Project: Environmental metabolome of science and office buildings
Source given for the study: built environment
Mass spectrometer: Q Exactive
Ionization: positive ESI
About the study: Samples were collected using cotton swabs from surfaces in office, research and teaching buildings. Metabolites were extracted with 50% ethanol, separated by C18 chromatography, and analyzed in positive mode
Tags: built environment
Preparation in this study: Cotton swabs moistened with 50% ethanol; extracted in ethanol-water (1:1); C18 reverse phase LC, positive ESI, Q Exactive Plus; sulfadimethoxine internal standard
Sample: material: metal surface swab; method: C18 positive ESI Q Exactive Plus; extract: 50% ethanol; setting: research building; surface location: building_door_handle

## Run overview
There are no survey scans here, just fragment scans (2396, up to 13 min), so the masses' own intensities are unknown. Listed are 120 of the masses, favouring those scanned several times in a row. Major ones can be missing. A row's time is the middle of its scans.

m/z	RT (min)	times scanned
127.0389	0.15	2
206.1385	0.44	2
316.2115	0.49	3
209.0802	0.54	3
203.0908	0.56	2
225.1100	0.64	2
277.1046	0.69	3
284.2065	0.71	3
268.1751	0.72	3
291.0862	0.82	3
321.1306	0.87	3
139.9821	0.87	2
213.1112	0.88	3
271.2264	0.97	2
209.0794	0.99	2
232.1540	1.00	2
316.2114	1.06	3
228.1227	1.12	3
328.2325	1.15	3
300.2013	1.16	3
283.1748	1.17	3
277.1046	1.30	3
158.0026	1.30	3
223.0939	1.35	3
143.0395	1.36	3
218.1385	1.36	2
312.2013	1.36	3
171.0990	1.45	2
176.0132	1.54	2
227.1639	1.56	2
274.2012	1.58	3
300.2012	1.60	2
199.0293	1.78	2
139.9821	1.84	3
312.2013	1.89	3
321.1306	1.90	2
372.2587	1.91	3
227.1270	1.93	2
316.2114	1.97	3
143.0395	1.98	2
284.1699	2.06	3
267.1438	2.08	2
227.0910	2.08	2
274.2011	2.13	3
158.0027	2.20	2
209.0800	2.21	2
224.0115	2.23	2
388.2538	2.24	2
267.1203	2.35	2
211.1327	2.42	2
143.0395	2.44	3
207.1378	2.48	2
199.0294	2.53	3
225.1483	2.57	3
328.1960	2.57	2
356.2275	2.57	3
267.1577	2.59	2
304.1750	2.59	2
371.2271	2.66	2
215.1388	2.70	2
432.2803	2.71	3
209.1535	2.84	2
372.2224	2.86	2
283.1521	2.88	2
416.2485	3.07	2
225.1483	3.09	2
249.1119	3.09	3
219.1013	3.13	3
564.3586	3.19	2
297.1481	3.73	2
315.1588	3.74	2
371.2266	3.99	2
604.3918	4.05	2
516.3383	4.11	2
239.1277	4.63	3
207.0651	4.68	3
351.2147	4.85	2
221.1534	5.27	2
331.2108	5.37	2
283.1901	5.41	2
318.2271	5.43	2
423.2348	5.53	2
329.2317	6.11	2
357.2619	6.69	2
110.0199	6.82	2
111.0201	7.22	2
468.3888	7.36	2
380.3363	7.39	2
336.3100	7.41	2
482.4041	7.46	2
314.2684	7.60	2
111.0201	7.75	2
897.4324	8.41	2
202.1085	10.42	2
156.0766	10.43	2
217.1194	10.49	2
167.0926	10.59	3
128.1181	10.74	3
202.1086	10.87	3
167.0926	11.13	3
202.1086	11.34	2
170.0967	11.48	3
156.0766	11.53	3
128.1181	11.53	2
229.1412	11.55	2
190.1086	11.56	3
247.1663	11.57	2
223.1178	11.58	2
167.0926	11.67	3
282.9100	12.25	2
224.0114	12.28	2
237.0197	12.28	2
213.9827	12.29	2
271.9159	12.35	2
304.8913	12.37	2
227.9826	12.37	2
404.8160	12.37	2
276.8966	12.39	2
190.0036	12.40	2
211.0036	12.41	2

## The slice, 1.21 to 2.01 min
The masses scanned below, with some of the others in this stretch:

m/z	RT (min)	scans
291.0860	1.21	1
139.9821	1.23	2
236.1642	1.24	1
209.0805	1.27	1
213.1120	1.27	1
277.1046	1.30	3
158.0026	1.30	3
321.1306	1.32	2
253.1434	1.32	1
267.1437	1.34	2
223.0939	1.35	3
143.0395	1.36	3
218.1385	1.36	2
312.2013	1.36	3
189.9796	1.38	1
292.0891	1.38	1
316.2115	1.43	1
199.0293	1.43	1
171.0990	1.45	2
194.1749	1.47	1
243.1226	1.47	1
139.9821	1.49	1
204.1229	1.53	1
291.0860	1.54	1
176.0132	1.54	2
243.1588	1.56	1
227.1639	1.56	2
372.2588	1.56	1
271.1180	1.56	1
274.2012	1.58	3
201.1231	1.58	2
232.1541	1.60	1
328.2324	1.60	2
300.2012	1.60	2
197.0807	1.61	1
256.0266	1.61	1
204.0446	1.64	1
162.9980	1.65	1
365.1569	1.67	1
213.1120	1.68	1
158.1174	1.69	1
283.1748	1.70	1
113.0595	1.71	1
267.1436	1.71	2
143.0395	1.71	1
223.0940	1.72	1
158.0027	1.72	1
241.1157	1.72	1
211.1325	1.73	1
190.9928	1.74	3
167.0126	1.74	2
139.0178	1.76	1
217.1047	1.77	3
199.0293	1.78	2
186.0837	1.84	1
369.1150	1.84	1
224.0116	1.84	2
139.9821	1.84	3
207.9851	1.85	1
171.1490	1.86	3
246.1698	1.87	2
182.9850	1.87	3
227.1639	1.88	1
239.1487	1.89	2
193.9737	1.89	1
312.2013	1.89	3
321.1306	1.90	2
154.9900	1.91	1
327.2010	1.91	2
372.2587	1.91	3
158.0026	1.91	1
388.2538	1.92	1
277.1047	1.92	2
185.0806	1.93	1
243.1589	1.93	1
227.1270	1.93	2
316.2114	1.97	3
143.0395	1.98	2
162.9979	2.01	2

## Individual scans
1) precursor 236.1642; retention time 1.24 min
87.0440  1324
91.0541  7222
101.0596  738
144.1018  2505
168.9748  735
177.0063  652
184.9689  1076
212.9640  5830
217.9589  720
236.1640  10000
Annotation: Composition C14H22NO2+; not identified further.
Assigned peaks:
- m/z 87.0440 C4H7O2+
- m/z 91.0541 C7H7+
- m/z 101.0596 C5H9O2+
- m/z 144.1018 C7H14NO2+ (C7H8 lost)
- m/z 236.1640 C14H22NO2+ (precursor)

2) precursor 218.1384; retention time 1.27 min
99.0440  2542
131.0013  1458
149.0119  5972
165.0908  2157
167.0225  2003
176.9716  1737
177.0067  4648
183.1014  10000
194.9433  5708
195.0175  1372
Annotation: Likely formula C10H16O4 ([M+NH4]+, ion C10H20NO4+).

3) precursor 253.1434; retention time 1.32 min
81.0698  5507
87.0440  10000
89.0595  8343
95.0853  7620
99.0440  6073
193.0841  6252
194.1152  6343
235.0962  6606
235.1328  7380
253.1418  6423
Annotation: Composition C14H21O4+; not identified further.
Assigned peaks:
- m/z 81.0698 C6H9+
- m/z 87.0440 C4H7O2+
- m/z 95.0853 C7H11+
- m/z 99.0440 C5H7O2+
- m/z 235.1328 C14H19O3+ (H2O lost)
- m/z 253.1418 C14H21O4+ (precursor)

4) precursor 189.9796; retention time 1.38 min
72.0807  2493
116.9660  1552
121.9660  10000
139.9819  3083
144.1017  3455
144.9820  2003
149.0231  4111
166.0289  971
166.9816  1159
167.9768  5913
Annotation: No annotation.

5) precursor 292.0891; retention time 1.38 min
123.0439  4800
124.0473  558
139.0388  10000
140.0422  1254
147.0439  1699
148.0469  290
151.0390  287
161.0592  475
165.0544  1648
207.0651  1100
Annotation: Likely epicatechin, Oc1cc(O)c2c(c1)OC(c1ccc(O)c(O)c1)C(O)C2 (C15H14O6, [M+H]+). The selected precursor is its M+1 isotope peak.

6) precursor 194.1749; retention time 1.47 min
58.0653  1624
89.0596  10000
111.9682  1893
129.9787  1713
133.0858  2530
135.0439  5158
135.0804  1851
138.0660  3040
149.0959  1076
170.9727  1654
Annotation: Not annotated.

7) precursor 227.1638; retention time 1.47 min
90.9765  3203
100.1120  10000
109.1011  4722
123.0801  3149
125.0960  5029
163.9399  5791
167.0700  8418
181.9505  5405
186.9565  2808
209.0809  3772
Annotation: Best ion formula, uncertain: C13H23O3+. A better scan would help confirm this.

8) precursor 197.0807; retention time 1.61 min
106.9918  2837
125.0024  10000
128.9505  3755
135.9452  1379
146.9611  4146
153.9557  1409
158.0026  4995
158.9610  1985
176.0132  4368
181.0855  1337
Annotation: Likely formula C10H12O4 ([M+H]+, ion C10H13O4+). Some main peaks are unassigned, so the spectrum may be mixed.

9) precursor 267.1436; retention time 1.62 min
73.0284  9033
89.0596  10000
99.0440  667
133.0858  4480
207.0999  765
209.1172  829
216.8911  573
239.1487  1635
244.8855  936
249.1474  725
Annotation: Likely formula C11H22O7 ([M+H]+, ion C11H23O7+).
Chance of each structure for C11H22O7 [M+H]+:
- O=COCCOCCOCCOCCOCCO (in silico), p=0.18
- not listed, p=0.82
Assigned peaks:
- m/z 73.0284 C3H5O2+
- m/z 89.0596 C4H9O2+
- m/z 99.0440 C5H7O2+
- m/z 239.1487 C10H23O6+ (CO lost)

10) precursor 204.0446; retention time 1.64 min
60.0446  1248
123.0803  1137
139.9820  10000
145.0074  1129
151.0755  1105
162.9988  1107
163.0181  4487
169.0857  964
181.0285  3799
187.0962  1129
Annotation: Low-mass fragments fit 60.0446 C2H6NO+.

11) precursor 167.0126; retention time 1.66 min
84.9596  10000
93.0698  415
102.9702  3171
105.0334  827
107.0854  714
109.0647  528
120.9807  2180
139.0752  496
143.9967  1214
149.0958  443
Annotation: Likely inorganic or metal-containing ion. A better scan would help confirm this.

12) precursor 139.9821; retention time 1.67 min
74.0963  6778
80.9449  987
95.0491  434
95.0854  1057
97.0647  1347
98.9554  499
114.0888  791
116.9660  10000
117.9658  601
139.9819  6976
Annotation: Likely inorganic or metal-containing ion. A better scan would help confirm this.

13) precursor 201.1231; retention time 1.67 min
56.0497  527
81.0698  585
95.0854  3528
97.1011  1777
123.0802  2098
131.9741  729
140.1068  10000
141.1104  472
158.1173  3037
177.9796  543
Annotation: Composition C9H17N2O3+; not identified further.
Assigned peaks:
- m/z 56.0497 C3H6N+
- m/z 81.0698 C6H9+
- m/z 95.0854 C7H11+
- m/z 97.1011 C7H13+
- m/z 123.0802 C8H11O+ (CH6N2O2 lost)
- m/z 140.1068 C8H14NO+ (CH3NO2 lost)
- m/z 158.1173 C8H16NO2+ (HNCO lost)

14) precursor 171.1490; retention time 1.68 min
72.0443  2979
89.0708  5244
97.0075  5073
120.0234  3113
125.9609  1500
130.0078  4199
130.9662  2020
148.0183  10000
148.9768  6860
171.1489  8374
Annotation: Best ion formula, uncertain: C9H19N2O+. A better scan would help confirm this. Some main peaks are unassigned, so the spectrum may be mixed.

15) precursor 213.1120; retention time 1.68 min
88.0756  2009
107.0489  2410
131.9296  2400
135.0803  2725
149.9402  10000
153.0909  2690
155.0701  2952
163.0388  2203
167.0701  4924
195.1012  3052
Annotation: Likely formula C11H16O4 ([M+H]+, ion C11H17O4+).
Assigned peaks:
- m/z 107.0489 C7H7O+
- m/z 135.0803 C9H11O+ (C2H6O3 lost)
- m/z 153.0909 C9H13O2+ (C2H4O2 lost)
- m/z 155.0701 C8H11O3+ (C3H6O lost)
- m/z 167.0701 C9H11O3+ (C2H6O lost)
- m/z 195.1012 C11H15O3+ (H2O lost)

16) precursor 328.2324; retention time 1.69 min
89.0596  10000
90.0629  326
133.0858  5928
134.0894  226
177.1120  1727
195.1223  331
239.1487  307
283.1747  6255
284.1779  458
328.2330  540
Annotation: Tentatively CCOCCOCCOCCOCCOCCOCCO (C14H30O7, [M+NH4]+).
Chance of each structure for C14H30O7 [M+NH4]+:
- CCOCCOCCOCCOCCOCCOCCO, p=0.63
- not listed, p=0.37
Assigned peaks:
- m/z 89.0596 C4H9O2+
- m/z 283.1747 C12H27O7+ (C2H7N lost)
- m/z 328.2330 C14H34NO7+ (precursor)

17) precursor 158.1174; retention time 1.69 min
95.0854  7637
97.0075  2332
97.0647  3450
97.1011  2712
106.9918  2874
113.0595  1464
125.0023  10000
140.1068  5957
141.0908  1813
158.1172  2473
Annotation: Composition C8H16NO2+; not identified further.
Assigned peaks:
- m/z 95.0854 C7H11+ (CH5NO2 lost)
- m/z 97.0647 C6H9O+ (C2H7NO lost)
- m/z 97.1011 C7H13+ (CH3NO2 lost)
- m/z 113.0595 C6H9O2+ (C2H7N lost)
- m/z 140.1068 C8H14NO+ (H2O lost)
- m/z 141.0908 C8H13O2+ (NH3 lost)
- m/z 158.1172 C8H16NO2+ (precursor)

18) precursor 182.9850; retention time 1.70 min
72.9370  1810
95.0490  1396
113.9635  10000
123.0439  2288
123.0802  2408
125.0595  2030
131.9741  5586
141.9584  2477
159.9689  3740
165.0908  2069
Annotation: Reads as iron adduct ion (FeC5H7N2O2+). A better scan would help confirm this.

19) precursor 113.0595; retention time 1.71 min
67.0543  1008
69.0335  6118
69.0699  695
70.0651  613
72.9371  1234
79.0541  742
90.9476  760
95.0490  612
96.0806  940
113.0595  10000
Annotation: Precursor loses CO2 to 69.0699, CH2O2 to 67.0543. Low-mass fragments fit 95.0490 C6H7O+, 79.0541 C6H7+, 69.0699 C5H9+, 69.0335 C4H5O+, 67.0543 C5H7+.

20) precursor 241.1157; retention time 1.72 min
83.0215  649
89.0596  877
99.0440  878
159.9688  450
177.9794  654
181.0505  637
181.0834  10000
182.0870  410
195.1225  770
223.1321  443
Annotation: Best ion formula, uncertain: C9H18N2NaO4+. The call may need more than this one scan.
Assigned peaks:
- m/z 89.0596 C4H9O2+
- m/z 99.0440 C5H7O2+
- m/z 181.0834 C8H14NaO3+ (CH4N2O lost)

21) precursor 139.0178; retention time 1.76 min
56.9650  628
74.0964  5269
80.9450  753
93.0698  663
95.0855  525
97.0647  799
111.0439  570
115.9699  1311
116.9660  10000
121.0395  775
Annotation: Not annotated.

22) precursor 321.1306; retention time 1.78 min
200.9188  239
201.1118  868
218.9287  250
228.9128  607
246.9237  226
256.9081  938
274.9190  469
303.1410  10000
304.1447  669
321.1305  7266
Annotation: Composition C12H26KO7+; not identified further. Another ion of the same compound would help confirm this. Some main peaks are unassigned, so the spectrum may be mixed.

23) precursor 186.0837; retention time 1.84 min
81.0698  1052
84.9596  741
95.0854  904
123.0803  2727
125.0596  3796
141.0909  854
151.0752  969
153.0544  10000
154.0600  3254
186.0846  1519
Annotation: Likely formula C9H12O4 ([M+H]+, ion C9H13O4+). The selected precursor is its M+1 isotope peak.

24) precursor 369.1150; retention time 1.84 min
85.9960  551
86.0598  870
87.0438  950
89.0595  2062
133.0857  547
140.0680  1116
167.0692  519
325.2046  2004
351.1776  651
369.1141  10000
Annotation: Best ion formula, uncertain: C15H22NaO9+. A better scan would help confirm this.

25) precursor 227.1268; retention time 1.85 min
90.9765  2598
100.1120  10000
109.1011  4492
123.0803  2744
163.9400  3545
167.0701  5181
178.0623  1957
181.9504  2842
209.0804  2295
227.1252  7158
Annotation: Low-mass fragments fit 123.0803 C8H11O+, 109.1011 C8H13+.

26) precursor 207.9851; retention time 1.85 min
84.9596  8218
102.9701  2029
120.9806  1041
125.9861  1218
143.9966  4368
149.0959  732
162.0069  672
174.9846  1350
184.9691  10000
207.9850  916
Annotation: Reads as calcium adduct ion (CaC6H6N3OS+).

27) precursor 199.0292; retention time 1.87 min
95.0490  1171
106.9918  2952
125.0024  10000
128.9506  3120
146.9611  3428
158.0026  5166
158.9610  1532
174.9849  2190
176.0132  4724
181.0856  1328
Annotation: Not annotated.

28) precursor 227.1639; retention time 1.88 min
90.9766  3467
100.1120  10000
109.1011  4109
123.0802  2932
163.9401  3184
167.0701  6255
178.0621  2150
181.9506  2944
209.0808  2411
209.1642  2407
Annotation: Likely formula C13H22O3 ([M+H]+, ion C13H23O3+).

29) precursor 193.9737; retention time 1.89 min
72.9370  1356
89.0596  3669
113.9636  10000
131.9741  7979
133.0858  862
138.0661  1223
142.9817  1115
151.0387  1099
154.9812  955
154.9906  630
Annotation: No confident match or formula.

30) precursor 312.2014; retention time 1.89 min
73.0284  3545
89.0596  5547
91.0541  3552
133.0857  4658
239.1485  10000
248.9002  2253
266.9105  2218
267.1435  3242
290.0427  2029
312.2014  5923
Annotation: Likely formula C13H26O7 ([M+NH4]+, ion C13H30NO7+).
Assigned peaks:
- m/z 73.0284 C3H5O2+
- m/z 89.0596 C4H9O2+
- m/z 91.0541 C7H7+
- m/z 239.1485 C10H23O6+ (C3H7NO lost)
- m/z 267.1435 C11H23O7+ (C2H7N lost)
- m/z 312.2014 C13H30NO7+ (precursor)

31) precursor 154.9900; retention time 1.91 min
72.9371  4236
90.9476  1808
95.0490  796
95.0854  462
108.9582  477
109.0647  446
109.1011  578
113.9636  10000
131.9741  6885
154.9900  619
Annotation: Likely inorganic or metal-containing ion.

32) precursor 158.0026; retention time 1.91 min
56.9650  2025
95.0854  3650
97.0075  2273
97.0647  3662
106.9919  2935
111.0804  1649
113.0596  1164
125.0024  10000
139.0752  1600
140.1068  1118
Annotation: No confident match or formula.

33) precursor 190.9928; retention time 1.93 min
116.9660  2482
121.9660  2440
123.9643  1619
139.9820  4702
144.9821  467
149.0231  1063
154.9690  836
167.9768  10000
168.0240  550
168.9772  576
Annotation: Likely inorganic or metal-containing ion.

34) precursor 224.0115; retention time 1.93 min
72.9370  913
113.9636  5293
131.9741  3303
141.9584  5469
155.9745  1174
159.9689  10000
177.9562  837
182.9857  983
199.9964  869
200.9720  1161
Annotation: Likely inorganic or metal-containing ion.

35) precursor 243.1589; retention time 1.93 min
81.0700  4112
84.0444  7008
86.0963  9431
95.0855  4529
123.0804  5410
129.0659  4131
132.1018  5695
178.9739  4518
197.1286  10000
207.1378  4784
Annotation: Precursor loses 2 H2O to 207.1378. Low-mass fragments fit 123.0804 C8H11O+, 95.0855 C7H11+, 86.0963 C5H12N+, 81.0700 C6H9+. Often a marker: 86.0963 (leucine or isoleucine immonium); isomers are possible.

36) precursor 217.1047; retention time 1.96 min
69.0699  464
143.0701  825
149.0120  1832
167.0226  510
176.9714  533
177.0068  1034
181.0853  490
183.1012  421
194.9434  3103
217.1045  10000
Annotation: Best ion formula, uncertain: C9H14N4NaO+. A better scan would help confirm this.

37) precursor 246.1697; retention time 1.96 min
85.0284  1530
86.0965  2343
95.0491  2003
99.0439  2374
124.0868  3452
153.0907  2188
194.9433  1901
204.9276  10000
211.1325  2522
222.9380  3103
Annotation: Composition C12H24NO4+; not identified further.

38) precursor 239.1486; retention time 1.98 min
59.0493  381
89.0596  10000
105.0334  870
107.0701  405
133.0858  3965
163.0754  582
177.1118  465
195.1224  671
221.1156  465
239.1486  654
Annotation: Likely pentaethylene glycol, OCCOCCOCCOCCOCCO or a close isomer (C10H22O6, [M+H]+).
Chance of each structure for C10H22O6 [M+H]+:
- pentaethylene glycol, OCCOCCOCCOCCOCCO, p=0.39
- not listed, p=0.61
Assigned peaks:
- m/z 89.0596 C4H9O2+
- m/z 105.0334 C7H5O+
- m/z 107.0701 C4H11O3+
- m/z 195.1224 C8H19O5+ (C2H4O lost)
- m/z 239.1486 C10H23O6+ (precursor)

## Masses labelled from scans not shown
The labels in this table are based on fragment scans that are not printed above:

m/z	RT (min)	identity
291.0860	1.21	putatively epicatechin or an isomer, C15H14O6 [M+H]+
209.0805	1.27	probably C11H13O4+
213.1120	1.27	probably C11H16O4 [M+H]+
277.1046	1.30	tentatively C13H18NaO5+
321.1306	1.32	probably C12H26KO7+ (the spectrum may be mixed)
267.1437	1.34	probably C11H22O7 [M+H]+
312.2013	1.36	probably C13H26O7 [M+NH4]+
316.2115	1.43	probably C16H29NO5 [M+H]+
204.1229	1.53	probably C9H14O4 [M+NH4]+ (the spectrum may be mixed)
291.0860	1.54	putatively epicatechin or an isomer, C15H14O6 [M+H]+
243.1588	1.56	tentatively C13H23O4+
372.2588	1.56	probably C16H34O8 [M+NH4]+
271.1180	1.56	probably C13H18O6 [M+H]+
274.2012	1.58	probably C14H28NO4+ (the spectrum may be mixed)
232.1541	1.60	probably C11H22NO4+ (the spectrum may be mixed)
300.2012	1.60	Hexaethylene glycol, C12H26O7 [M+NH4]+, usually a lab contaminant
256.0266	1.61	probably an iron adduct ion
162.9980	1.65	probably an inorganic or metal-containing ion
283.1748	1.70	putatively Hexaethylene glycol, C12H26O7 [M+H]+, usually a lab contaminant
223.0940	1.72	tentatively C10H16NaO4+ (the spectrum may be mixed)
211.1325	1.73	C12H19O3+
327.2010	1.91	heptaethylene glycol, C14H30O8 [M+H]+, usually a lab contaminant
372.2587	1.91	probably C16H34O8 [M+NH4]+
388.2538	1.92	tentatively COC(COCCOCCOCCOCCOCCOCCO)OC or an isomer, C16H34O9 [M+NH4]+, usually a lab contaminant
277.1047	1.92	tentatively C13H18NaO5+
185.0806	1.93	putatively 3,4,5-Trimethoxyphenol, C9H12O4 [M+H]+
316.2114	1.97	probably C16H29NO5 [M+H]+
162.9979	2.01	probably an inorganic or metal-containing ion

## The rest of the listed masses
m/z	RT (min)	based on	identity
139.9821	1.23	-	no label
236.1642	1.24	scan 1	C14H22NO2+
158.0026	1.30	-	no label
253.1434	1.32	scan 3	C14H21O4+
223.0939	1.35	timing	probably [M+Na]+ of the molecule that gives 218.1385 (C10H16O4)
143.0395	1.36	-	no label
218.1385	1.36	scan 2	probably C10H16O4 [M+NH4]+
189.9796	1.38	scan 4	no label
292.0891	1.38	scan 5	perhaps an isotope peak of C15H15O6+
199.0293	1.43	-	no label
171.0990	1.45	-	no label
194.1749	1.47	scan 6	no label
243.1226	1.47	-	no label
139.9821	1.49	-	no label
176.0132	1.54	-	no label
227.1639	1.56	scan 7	tentatively C13H23O3+
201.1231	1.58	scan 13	C9H17N2O3+
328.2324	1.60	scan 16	tentatively CCOCCOCCOCCOCCOCCOCCO, C14H30O7 [M+NH4]+, usually a lab contaminant
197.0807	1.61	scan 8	probably C10H12O4 [M+H]+ (the spectrum may be mixed)
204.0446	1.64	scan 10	no label
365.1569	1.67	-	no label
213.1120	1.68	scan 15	probably C11H16O4 [M+H]+
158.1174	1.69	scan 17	C8H16NO2+
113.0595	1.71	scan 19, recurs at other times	no label (perhaps background, or a peak's tail)
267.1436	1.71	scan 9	probably C11H22O7 [M+H]+
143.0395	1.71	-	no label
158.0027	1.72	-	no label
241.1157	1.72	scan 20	tentatively C9H18N2NaO4+
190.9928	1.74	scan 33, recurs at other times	probably an inorganic or metal-containing ion (perhaps background, or a peak's tail)
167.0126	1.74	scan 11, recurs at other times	probably an inorganic or metal-containing ion (perhaps background, or a peak's tail)
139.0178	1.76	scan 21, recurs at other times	no label (perhaps background, or a peak's tail)
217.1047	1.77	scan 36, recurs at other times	tentatively C9H14N4NaO+ (perhaps background, or a peak's tail)
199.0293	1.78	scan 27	no label
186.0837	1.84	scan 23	perhaps an isotope peak of C9H13O4+
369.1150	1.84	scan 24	tentatively C15H22NaO9+
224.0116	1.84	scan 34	probably an inorganic or metal-containing ion
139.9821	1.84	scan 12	probably an inorganic or metal-containing ion
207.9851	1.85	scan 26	probably a calcium adduct ion
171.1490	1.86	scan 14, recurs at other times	tentatively C9H19N2O+ (the spectrum may be mixed) (perhaps background, or a peak's tail)
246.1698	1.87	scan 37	probably C12H24NO4+
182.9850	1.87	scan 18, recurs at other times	probably an iron adduct ion (perhaps background, or a peak's tail)
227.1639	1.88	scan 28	probably C13H22O3 [M+H]+
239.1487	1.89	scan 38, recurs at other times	likely pentaethylene glycol or an isomer, C10H22O6 [M+H]+, usually a lab contaminant (perhaps background, or a peak's tail)
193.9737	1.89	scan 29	no label
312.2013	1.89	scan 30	probably C13H26O7 [M+NH4]+
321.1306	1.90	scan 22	probably C12H26KO7+ (the spectrum may be mixed)
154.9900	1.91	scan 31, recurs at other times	probably an inorganic or metal-containing ion (perhaps background, or a peak's tail)
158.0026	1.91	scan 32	no label
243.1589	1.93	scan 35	no label
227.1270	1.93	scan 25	no label
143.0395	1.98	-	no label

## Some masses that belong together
- At 1.36 min, 2 masses probably come from one molecule, C10H16O4: 218.1385 [M+NH4]+ and 223.0939 [M+Na]+.